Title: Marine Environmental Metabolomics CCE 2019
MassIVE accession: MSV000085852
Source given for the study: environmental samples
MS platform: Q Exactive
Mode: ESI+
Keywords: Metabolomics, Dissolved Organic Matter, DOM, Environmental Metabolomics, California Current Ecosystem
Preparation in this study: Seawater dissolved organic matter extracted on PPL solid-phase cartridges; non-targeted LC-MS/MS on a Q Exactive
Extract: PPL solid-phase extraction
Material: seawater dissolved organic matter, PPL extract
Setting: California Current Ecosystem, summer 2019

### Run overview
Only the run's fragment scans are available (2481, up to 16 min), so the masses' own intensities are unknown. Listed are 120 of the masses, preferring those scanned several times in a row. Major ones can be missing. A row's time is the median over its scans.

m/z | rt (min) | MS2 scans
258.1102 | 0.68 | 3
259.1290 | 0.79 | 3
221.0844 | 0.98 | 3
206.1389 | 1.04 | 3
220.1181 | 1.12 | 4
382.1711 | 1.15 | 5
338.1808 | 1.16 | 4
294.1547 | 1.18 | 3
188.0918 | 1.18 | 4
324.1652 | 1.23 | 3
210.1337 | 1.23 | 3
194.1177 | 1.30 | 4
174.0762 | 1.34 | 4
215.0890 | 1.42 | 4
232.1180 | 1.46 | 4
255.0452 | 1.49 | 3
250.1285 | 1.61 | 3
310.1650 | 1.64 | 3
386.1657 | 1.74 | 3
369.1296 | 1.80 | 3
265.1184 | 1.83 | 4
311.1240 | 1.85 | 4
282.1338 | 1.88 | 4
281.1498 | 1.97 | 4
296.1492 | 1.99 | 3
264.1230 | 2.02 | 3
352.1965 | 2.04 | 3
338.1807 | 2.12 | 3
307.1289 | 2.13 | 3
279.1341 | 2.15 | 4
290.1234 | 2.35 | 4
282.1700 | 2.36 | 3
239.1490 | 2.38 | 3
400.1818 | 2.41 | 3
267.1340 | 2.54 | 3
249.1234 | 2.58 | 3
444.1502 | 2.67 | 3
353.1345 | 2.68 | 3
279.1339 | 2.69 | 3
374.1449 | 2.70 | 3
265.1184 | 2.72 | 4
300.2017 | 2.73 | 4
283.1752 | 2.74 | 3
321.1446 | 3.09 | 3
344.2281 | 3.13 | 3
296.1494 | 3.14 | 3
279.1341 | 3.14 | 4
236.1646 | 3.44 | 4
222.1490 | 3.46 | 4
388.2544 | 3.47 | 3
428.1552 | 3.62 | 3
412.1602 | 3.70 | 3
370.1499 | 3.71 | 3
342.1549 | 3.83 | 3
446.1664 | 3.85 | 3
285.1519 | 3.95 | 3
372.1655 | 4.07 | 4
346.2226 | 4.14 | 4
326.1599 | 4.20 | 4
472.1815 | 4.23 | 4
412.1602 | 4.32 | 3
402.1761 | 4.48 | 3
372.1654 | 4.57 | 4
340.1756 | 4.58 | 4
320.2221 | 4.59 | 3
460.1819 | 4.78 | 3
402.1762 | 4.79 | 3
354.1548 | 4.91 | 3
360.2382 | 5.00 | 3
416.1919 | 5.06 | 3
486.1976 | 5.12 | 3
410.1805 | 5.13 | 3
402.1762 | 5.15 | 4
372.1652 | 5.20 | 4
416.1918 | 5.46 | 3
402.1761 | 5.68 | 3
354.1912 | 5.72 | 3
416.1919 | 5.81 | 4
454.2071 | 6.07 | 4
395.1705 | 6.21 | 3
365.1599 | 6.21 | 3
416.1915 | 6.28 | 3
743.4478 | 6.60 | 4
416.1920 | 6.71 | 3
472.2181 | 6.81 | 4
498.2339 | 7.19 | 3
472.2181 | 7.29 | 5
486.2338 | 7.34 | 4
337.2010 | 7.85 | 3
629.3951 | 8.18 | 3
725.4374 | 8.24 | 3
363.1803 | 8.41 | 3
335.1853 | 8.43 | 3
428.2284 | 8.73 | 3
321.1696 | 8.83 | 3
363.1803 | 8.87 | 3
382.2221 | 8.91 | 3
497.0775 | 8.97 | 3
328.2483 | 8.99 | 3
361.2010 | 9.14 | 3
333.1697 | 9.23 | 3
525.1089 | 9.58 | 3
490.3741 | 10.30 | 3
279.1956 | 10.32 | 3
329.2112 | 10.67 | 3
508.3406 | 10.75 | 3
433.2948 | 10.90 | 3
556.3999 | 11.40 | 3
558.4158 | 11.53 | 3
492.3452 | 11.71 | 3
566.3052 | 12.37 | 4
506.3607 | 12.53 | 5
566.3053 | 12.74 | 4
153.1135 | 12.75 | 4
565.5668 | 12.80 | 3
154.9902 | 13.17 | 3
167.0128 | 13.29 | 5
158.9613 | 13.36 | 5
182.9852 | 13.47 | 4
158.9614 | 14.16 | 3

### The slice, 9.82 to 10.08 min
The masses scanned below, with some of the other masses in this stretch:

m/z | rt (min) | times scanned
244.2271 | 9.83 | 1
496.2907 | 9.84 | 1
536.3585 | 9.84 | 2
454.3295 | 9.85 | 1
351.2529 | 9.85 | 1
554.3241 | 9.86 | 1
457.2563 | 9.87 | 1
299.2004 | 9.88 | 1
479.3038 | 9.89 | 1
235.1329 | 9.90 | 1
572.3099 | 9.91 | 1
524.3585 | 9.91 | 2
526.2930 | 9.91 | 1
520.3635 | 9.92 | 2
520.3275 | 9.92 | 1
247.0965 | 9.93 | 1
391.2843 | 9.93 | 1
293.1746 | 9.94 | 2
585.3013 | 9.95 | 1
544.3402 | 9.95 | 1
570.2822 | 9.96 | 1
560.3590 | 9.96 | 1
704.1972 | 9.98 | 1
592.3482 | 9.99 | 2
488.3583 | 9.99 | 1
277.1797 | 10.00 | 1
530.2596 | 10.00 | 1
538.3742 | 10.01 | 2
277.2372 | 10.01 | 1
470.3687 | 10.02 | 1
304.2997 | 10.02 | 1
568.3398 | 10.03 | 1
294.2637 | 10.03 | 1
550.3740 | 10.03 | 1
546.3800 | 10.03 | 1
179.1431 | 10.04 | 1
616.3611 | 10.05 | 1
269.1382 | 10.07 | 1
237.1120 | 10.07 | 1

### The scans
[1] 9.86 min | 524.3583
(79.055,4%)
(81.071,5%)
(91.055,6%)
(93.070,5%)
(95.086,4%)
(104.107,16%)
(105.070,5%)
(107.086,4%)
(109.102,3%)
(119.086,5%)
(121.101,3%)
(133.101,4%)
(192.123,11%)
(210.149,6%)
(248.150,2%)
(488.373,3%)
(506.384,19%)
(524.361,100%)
Composition C29H50NO7+; not identified further.
Annotated peaks:
m/z 79.055 C6H7+
m/z 81.071 C6H9+
m/z 91.055 C7H7+
m/z 93.070 C7H9+
m/z 95.086 C7H11+
m/z 104.107 C5H14NO+
m/z 105.070 C8H9+
m/z 107.086 C8H11+
m/z 109.102 C8H13+
m/z 119.086 C9H11+
m/z 121.101 C9H13+
m/z 133.101 C10H13+
m/z 192.123 C8H18NO4+
m/z 210.149 C12H20NO2+
m/z 248.150 C11H22NO5+
m/z 524.361 C29H50NO7+ precursor

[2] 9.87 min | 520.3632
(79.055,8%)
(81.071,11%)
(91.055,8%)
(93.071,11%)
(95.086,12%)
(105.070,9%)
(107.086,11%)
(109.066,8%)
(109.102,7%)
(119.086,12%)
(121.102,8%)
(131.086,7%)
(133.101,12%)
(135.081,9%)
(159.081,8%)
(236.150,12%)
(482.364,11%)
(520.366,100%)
Level 3: LDGTS 20:5 | C30H49NO6 | [M+H]+.
Annotated peaks:
m/z 79.055 C6H7+
m/z 81.071 C6H9+
m/z 91.055 C7H7+
m/z 93.071 C7H9+
m/z 95.086 C7H11+
m/z 105.070 C8H9+
m/z 107.086 C8H11+
m/z 109.066 C7H9O+
m/z 109.102 C8H13+
m/z 119.086 C9H11+
m/z 121.102 C9H13+
m/z 131.086 C10H11+
m/z 133.101 C10H13+
m/z 135.081 C9H11O+
m/z 159.081 C11H11O+
m/z 236.150 C10H22NO5+
m/z 520.366 C30H50NO6+ precursor

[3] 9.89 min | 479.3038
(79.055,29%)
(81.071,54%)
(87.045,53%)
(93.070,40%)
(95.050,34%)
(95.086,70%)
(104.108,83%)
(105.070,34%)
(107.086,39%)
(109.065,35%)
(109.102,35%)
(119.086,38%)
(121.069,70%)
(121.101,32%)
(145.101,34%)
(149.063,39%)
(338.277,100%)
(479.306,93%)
Low-mass fragments fit 145.101 C11H13+, 121.101 C9H13+, 119.086 C9H11+, 109.102 C8H13+, 109.065 C7H9O+, 107.086 C8H11+, 105.070 C8H9+, 104.108 C5H14NO+, 95.086 C7H11+, 95.050 C6H7O+, 93.070 C7H9+, 87.045 C4H7O2+, 81.071 C6H9+, 79.055 C6H7+. Often a marker: 104.108 (choline); isomers are possible.

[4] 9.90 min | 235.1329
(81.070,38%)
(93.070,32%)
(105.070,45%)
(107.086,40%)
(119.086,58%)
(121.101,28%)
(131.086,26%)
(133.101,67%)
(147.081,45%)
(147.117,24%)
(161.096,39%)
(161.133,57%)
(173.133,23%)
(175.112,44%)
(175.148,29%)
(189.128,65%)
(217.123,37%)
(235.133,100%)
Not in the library, but it fragments like 8a-methyl-3,5-dimethylidene-dodecahydronaphtho[2,3-b]furan-2-one (C=C1C(=O)OC2CC3(C)CCCC(=C)C3CC12) offset by +1.9793 = +O -CH2. That gives C14H18O3 ([M+H]+). Treat the relationship as a lead only.
Annotated peaks:
m/z 81.070 C6H9+
m/z 93.070 C7H9+
m/z 105.070 C8H9+
m/z 107.086 C8H11+
m/z 119.086 C9H11+
m/z 121.101 C9H13+
m/z 131.086 C10H11+
m/z 133.101 C10H13+
m/z 147.081 C10H11O+ (loss of C4H8O2)
m/z 147.117 C11H15+ (loss of C3H4O3)
m/z 161.096 C11H13O+ (loss of C3H6O2)
m/z 161.133 C12H17+ (loss of C2H2O3)
m/z 173.133 C13H17+ (loss of CH2O3)
m/z 175.112 C12H15O+ (loss of C2H4O2)
m/z 189.128 C13H17O+ (loss of CH2O2)
m/z 217.123 C14H17O2+ (loss of H2O)
m/z 235.133 C14H19O3+ precursor

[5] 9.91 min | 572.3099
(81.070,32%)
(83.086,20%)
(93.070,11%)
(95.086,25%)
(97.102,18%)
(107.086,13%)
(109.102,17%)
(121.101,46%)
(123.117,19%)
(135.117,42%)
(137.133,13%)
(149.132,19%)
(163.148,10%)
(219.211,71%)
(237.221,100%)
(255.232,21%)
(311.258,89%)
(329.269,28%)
Likely the lipid SQMG 16:1 (C25H46O11S, [M+NH4]+).
Annotated peaks:
m/z 81.070 C6H9+
m/z 83.086 C6H11+
m/z 93.070 C7H9+
m/z 95.086 C7H11+
m/z 97.102 C7H13+
m/z 107.086 C8H11+
m/z 109.102 C8H13+
m/z 121.101 C9H13+
m/z 123.117 C9H15+
m/z 135.117 C10H15+
m/z 137.133 C10H17+
m/z 149.132 C11H17+
m/z 163.148 C12H19+
m/z 219.211 C16H27+
m/z 237.221 C16H29O+
m/z 255.232 C16H31O2+
m/z 329.269 C19H37O4+

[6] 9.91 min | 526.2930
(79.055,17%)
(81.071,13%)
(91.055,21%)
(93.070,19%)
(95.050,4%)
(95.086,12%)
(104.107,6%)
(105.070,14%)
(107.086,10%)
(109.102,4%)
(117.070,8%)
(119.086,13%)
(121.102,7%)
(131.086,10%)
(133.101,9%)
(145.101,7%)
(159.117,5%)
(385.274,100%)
LPE 22:6, C27H44NO7P, [M+H]+; lysophosphatidylethanolamine by its class-specific fragments.
Annotated peaks:
m/z 79.055 C6H7+
m/z 81.071 C6H9+
m/z 91.055 C7H7+
m/z 93.070 C7H9+
m/z 95.050 C6H7O+
m/z 95.086 C7H11+
m/z 105.070 C8H9+
m/z 107.086 C8H11+
m/z 109.102 C8H13+
m/z 117.070 C9H9+
m/z 119.086 C9H11+
m/z 121.102 C9H13+
m/z 131.086 C10H11+
m/z 133.101 C10H13+
m/z 145.101 C11H13+
m/z 159.117 C12H15+
m/z 385.274 C25H37O3+

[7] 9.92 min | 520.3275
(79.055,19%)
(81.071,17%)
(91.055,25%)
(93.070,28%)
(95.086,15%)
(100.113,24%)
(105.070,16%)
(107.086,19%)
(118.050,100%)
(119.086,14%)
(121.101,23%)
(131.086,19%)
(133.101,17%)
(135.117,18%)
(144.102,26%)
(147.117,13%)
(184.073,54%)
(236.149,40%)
Formula candidates: C29H46NO7+, score 0.83. Under C29H46NO7+: peaks explained: 236.149 C10H22NO5+, 147.117 C11H15+, 144.102 C7H14NO2+, 135.117 C10H15+, 133.101 C10H13+, 131.086 C10H11+, 121.101 C9H13+, 119.086 C9H11+, 118.050 C4H8NO3+, 107.086 C8H11+, 105.070 C8H9+, 100.113 C6H14N+, 95.086 C7H11+, 93.070 C7H9+, 91.055 C7H7+, 81.071 C6H9+, 79.055 C6H7+.

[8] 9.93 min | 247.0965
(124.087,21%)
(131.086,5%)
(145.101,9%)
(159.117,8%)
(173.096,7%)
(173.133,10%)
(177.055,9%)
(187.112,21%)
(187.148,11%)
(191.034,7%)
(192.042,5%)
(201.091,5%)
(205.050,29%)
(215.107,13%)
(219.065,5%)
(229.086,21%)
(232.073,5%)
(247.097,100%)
Composition C14H15O4+; not identified further.
Annotated peaks:
m/z 131.086 C10H11+
m/z 145.101 C11H13+
m/z 159.117 C12H15+ (loss of C2O4)
m/z 173.096 C12H13O+ (loss of C2H2O3)
m/z 177.055 C10H9O3+ (loss of C4H6O)
m/z 191.034 C10H7O4+ (loss of C4H8)
m/z 192.042 C10H8O4+•
m/z 201.091 C13H13O2+ (loss of CH2O2)
m/z 205.050 C11H9O4+ (loss of C3H6)
m/z 219.065 C12H11O4+ (loss of C2H4)
m/z 229.086 C14H13O3+ (loss of H2O)
m/z 247.097 C14H15O4+ precursor

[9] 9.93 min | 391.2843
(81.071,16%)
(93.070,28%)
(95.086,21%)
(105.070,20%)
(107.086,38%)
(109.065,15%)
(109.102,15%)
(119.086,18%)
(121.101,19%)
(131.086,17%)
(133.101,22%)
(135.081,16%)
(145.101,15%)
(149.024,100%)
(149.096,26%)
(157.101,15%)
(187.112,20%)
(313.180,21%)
C24H39O4+; most likely C24H38O4 as [M+H]+. No structure assigned.
Candidates for C24H38O4 [M+H]+, with the chance of each:
Dioctyl Phthalate, CCCCCCCCOC(=O)c1ccccc1C(=O)OCCCCCCCC (0.16)
Diisooctyl phthalate, CC(C)CCCCCOC(=O)c1ccccc1C(=O)OCCCCCC(C)C (0.04)
other (0.80)
Annotated peaks:
m/z 81.071 C6H9+
m/z 93.070 C7H9+
m/z 95.086 C7H11+
m/z 105.070 C8H9+
m/z 107.086 C8H11+
m/z 109.065 C7H9O+
m/z 109.102 C8H13+
m/z 119.086 C9H11+
m/z 121.101 C9H13+
m/z 131.086 C10H11+
m/z 133.101 C10H13+
m/z 135.081 C9H11O+
m/z 145.101 C11H13+
m/z 149.024 C8H5O3+
m/z 149.096 C10H13O+
m/z 157.101 C12H13+
m/z 187.112 C13H15O+

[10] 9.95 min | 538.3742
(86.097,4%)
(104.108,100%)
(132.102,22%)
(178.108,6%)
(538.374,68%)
Likely LDGCC 20:4, CCC=CCC=CCC=CCC=CCCCCCCC(=O)OCC(O)COC(OCC[N+](C)(C)C)C(=O)[O-] or a close isomer (C30H51NO7, [M+H]+).
Candidates for C30H51NO7 [M+H]+, with the chance of each:
LDGCC 20:4, CCC=CCC=CCC=CCC=CCCCCCCC(=O)OCC(O)COC(OCC[N+](C)(C)C)C(=O)[O-] (0.36)
other (0.64)
Annotated peaks:
m/z 86.097 C5H12N+
m/z 104.108 C5H14NO+
m/z 132.102 C6H14NO2+
m/z 178.108 C7H16NO4+
m/z 538.374 C30H52NO7+ precursor

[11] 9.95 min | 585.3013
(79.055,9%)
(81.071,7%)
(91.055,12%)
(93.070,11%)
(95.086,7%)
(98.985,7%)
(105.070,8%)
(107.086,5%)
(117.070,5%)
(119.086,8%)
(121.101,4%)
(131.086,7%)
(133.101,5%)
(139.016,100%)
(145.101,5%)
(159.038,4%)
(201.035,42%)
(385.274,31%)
Ion formula probably C29H47NO9P+. What was isolated is the M+1 isotope of that ion.

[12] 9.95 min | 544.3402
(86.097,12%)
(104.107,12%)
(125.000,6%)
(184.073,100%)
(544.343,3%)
Fragments are those of a lysophosphatidylcholine. Mass fits LPC 20:4, C28H50NO7P, as [M+H]+. Double-bond position and branching are not determined.
Annotated peaks:
m/z 86.097 C5H12N+
m/z 104.107 C5H14NO+
m/z 125.000 C2H6O4P+
m/z 184.073 C5H15NO4P+
m/z 544.343 C28H51NO7P+ precursor

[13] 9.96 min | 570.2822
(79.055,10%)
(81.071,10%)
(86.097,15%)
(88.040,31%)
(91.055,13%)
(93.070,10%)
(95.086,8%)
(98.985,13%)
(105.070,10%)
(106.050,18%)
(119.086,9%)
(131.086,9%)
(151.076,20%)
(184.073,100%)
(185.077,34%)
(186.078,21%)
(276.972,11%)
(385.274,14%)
Likely the lipid LPS 22:6 (C28H44NO9P, [M+H]+).
Annotated peaks:
m/z 79.055 C6H7+
m/z 81.071 C6H9+
m/z 86.097 C5H12N+
m/z 88.040 C3H6NO2+
m/z 91.055 C7H7+
m/z 93.070 C7H9+
m/z 95.086 C7H11+
m/z 98.985 H4O4P+
m/z 105.070 C8H9+
m/z 106.050 C3H8NO3+
m/z 119.086 C9H11+
m/z 131.086 C10H11+
m/z 151.076 C9H11O2+
m/z 184.073 C5H15NO4P+

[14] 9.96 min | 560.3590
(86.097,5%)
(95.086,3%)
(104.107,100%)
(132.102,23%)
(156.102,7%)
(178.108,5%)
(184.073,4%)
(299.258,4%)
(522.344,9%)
Formula candidates: C32H50NO7+, score 0.76. Under C32H50NO7+: fragments: 522.344 C29H48NO7+, 299.258 C18H35O3+, 178.108 C7H16NO4+, 156.102 C8H14NO2+, 132.102 C6H14NO2+, 104.107 C5H14NO+, 86.097 C5H12N+.

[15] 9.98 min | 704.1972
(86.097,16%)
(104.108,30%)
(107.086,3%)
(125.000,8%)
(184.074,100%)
Low-mass fragments fit 104.108 C5H14NO+, 86.097 C5H12N+. Often a marker: 104.108 (choline); isomers are possible.

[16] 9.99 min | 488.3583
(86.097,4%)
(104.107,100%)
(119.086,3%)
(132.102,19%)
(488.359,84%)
Likely CCCCCCC=CCCCCCCCC(=O)OCC(O)COC(OCC[N+](C)(C)C)C(=O)[O-] or a close isomer (C26H49NO7, [M+H]+).
Annotated peaks:
m/z 104.107 C5H14NO+
m/z 132.102 C6H14NO2+
m/z 488.359 C26H50NO7+ precursor

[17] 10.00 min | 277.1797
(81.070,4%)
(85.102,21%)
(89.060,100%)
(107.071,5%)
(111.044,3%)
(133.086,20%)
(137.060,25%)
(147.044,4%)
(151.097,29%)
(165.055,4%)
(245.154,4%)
C17H25O3+; most likely C17H24O3 as [M+H]+. No structure assigned.
Annotated peaks:
m/z 85.102 C6H13+
m/z 107.071 C4H11O3+
m/z 137.060 C8H9O2+

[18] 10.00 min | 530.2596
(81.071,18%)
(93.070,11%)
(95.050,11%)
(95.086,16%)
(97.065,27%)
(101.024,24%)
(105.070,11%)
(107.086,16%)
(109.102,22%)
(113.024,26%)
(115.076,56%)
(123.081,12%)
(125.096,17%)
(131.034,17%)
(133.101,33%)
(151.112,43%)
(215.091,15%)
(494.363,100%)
Low-mass fragments fit 133.101 C10H13+, 125.096 C8H13O+, 123.081 C8H11O+, 115.076 C6H11O2+, 113.024 C5H5O3+, 109.102 C8H13+, 107.086 C8H11+, 105.070 C8H9+, 101.024 C4H5O3+, 97.065 C6H9O+, 95.086 C7H11+, 95.050 C6H7O+, 93.070 C7H9+, 81.071 C6H9+.

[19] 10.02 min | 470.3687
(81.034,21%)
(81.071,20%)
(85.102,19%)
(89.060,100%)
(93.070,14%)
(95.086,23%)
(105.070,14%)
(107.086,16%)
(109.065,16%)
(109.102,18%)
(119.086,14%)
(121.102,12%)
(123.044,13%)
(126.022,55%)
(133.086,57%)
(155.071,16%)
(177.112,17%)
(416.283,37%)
C23H52NO8+; most likely C23H48O8 as [M+NH4]+. No structure assigned.
Candidates for C23H48O8 [M+NH4]+, with the chance of each:
CCCCCCCCCOCCOCCOCCOCCOCCOCCOCCO (0.22)
other (0.78)
Annotated peaks:
m/z 81.034 C5H5O+
m/z 81.071 C6H9+
m/z 85.102 C6H13+
m/z 89.060 C4H9O2+
m/z 93.070 C7H9+
m/z 95.086 C7H11+
m/z 105.070 C8H9+
m/z 107.086 C8H11+
m/z 109.065 C7H9O+
m/z 109.102 C8H13+
m/z 119.086 C9H11+
m/z 121.102 C9H13+
m/z 123.044 C7H7O2+
m/z 133.086 C6H13O3+
m/z 155.071 C8H11O3+
m/z 177.112 C8H17O4+

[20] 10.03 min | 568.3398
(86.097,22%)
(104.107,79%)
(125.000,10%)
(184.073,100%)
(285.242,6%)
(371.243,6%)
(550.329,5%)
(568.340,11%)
LPC 22:6, C30H50NO7P, [M+H]+; lysophosphatidylcholine by its class-specific fragments.
Annotated peaks:
m/z 86.097 C5H12N+
m/z 104.107 C5H14NO+
m/z 125.000 C2H6O4P+
m/z 184.073 C5H15NO4P+
m/z 285.242 C17H33O3+
m/z 550.329 C30H49NO6P+ (loss of H2O)
m/z 568.340 C30H51NO7P+ precursor

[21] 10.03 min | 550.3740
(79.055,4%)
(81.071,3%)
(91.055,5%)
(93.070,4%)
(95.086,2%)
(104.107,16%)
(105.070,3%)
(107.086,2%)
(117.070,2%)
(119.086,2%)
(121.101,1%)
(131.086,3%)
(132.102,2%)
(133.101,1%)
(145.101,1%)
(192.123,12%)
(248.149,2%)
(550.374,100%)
Ion formula probably C31H52NO7+.
Annotated peaks:
m/z 79.055 C6H7+
m/z 81.071 C6H9+
m/z 91.055 C7H7+
m/z 93.070 C7H9+
m/z 95.086 C7H11+
m/z 104.107 C5H14NO+
m/z 105.070 C8H9+
m/z 107.086 C8H11+
m/z 117.070 C9H9+
m/z 119.086 C9H11+
m/z 121.101 C9H13+
m/z 131.086 C10H11+
m/z 132.102 C6H14NO2+
m/z 133.101 C10H13+
m/z 145.101 C11H13+
m/z 192.123 C8H18NO4+
m/z 248.149 C11H22NO5+
m/z 550.374 C31H52NO7+ precursor

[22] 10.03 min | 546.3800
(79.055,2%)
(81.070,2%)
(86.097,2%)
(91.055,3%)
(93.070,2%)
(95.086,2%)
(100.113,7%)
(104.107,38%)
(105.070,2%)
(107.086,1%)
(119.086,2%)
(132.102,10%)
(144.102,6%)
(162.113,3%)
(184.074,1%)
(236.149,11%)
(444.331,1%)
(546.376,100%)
Level 3: LDGTS 22:6 | C32H51NO6 | [M+H]+. The chain is known only by its carbons and double bonds.
Annotated peaks:
m/z 79.055 C6H7+
m/z 81.070 C6H9+
m/z 91.055 C7H7+
m/z 93.070 C7H9+
m/z 95.086 C7H11+
m/z 100.113 C6H14N+
m/z 105.070 C8H9+
m/z 132.102 C6H14NO2+
m/z 144.102 C7H14NO2+
m/z 162.113 C7H16NO3+
m/z 236.149 C10H22NO5+
m/z 546.376 C32H52NO6+ precursor

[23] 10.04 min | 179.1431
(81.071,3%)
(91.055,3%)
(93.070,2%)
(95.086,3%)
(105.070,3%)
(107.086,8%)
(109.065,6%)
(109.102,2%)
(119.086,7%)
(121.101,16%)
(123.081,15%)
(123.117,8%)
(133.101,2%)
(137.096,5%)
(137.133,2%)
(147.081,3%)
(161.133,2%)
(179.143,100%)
C12H19O+; most likely C12H18O as [M+H]+. No structure assigned.
Annotated peaks:
m/z 81.071 C6H9+ (loss of C6H10O)
m/z 91.055 C7H7+ (loss of C5H12O)
m/z 93.070 C7H9+ (loss of C5H10O)
m/z 95.086 C7H11+ (loss of C5H8O)
m/z 105.070 C8H9+ (loss of C4H10O)
m/z 107.086 C8H11+ (loss of C4H8O)
m/z 109.065 C7H9O+ (loss of C5H10)
m/z 109.102 C8H13+ (loss of C4H6O)
m/z 119.086 C9H11+ (loss of C3H8O)
m/z 121.101 C9H13+ (loss of C3H6O)
m/z 123.081 C8H11O+ (loss of C4H8)
m/z 123.117 C9H15+ (loss of C3H4O)
m/z 133.101 C10H13+ (loss of C2H6O)
m/z 137.096 C9H13O+ (loss of C3H6)
m/z 137.133 C10H17+ (loss of C2H2O)
m/z 161.133 C12H17+ (loss of H2O)
m/z 179.143 C12H19O+ precursor

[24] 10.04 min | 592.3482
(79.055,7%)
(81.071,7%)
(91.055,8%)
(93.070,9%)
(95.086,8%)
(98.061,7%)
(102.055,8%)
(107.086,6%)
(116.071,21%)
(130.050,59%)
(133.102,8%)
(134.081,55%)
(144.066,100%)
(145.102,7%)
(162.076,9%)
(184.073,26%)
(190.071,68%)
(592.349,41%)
The ion is best explained as C32H50NO9+.
Annotated peaks:
m/z 79.055 C6H7+
m/z 81.071 C6H9+
m/z 91.055 C7H7+
m/z 93.070 C7H9+
m/z 95.086 C7H11+
m/z 98.061 C5H8NO+
m/z 102.055 C4H8NO2+
m/z 107.086 C8H11+
m/z 116.071 C5H10NO2+
m/z 130.050 C5H8NO3+
m/z 133.102 C10H13+
m/z 134.081 C5H12NO3+
m/z 144.066 C6H10NO3+
m/z 145.102 C11H13+
m/z 162.076 C6H12NO4+
m/z 190.071 C7H12NO5+
m/z 592.349 C32H50NO9+ precursor

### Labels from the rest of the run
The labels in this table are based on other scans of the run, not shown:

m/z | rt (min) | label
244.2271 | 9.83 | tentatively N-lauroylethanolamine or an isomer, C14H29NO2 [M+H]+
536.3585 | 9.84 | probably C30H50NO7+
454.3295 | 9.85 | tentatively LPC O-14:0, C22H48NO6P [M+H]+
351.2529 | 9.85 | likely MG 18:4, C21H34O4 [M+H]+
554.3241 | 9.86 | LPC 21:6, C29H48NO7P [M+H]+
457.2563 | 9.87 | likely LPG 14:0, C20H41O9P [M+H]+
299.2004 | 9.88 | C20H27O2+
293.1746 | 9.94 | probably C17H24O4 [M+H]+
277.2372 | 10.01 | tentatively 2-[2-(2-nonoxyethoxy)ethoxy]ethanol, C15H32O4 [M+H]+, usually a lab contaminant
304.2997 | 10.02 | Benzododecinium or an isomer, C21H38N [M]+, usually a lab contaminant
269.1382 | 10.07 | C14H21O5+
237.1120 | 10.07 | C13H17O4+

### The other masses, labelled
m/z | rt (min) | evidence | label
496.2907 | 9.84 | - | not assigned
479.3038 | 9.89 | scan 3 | not assigned
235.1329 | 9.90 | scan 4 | probably C14H18O3 [M+H]+
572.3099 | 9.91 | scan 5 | likely SQMG 16:1, C25H46O11S [M+NH4]+
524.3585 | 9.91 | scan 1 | C29H50NO7+
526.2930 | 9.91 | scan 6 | LPE 22:6, C27H44NO7P [M+H]+
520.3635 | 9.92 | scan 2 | LDGTS 20:5, C30H49NO6 [M+H]+
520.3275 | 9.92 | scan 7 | not assigned
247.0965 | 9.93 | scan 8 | C14H15O4+
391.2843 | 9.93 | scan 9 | probably C24H38O4 [M+H]+
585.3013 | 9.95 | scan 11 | perhaps an isotope peak of C29H47NO9P+
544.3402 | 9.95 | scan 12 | LPC 20:4, C28H50NO7P [M+H]+
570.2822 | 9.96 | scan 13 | likely LPS 22:6, C28H44NO9P [M+H]+
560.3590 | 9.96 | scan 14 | not assigned
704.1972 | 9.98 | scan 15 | not assigned
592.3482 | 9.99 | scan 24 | C32H50NO9+
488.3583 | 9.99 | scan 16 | likely CCCCCCC=CCCCCCCCC(=O)OCC(O)COC(OCC[N+](C)(C)C)C(=O)[O-] or an isomer, C26H49NO7 [M+H]+
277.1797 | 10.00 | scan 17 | probably C17H24O3 [M+H]+
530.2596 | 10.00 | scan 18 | not assigned
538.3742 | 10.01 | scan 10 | likely LDGCC 20:4 or an isomer, C30H51NO7 [M+H]+
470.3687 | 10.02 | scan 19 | probably C23H48O8 [M+NH4]+
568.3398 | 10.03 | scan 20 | LPC 22:6, C30H50NO7P [M+H]+
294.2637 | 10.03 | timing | probably [M+NH4]+ of the molecule that gives 277.2372 (tentatively 2-[2-(2-nonoxyethoxy)ethoxy]ethanol), usually a lab contaminant
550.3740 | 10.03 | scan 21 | tentatively C31H52NO7+
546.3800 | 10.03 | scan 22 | LDGTS 22:6, C32H51NO6 [M+H]+
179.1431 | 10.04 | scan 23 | probably C12H18O [M+H]+
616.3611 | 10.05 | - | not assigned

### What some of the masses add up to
- At 10.01 min, 2 masses probably come from one molecule, tentatively 2-[2-(2-nonoxyethoxy)ethoxy]ethanol (C15H32O4), usually a lab contaminant: 277.2372 [M+H]+ and 294.2637 [M+NH4]+.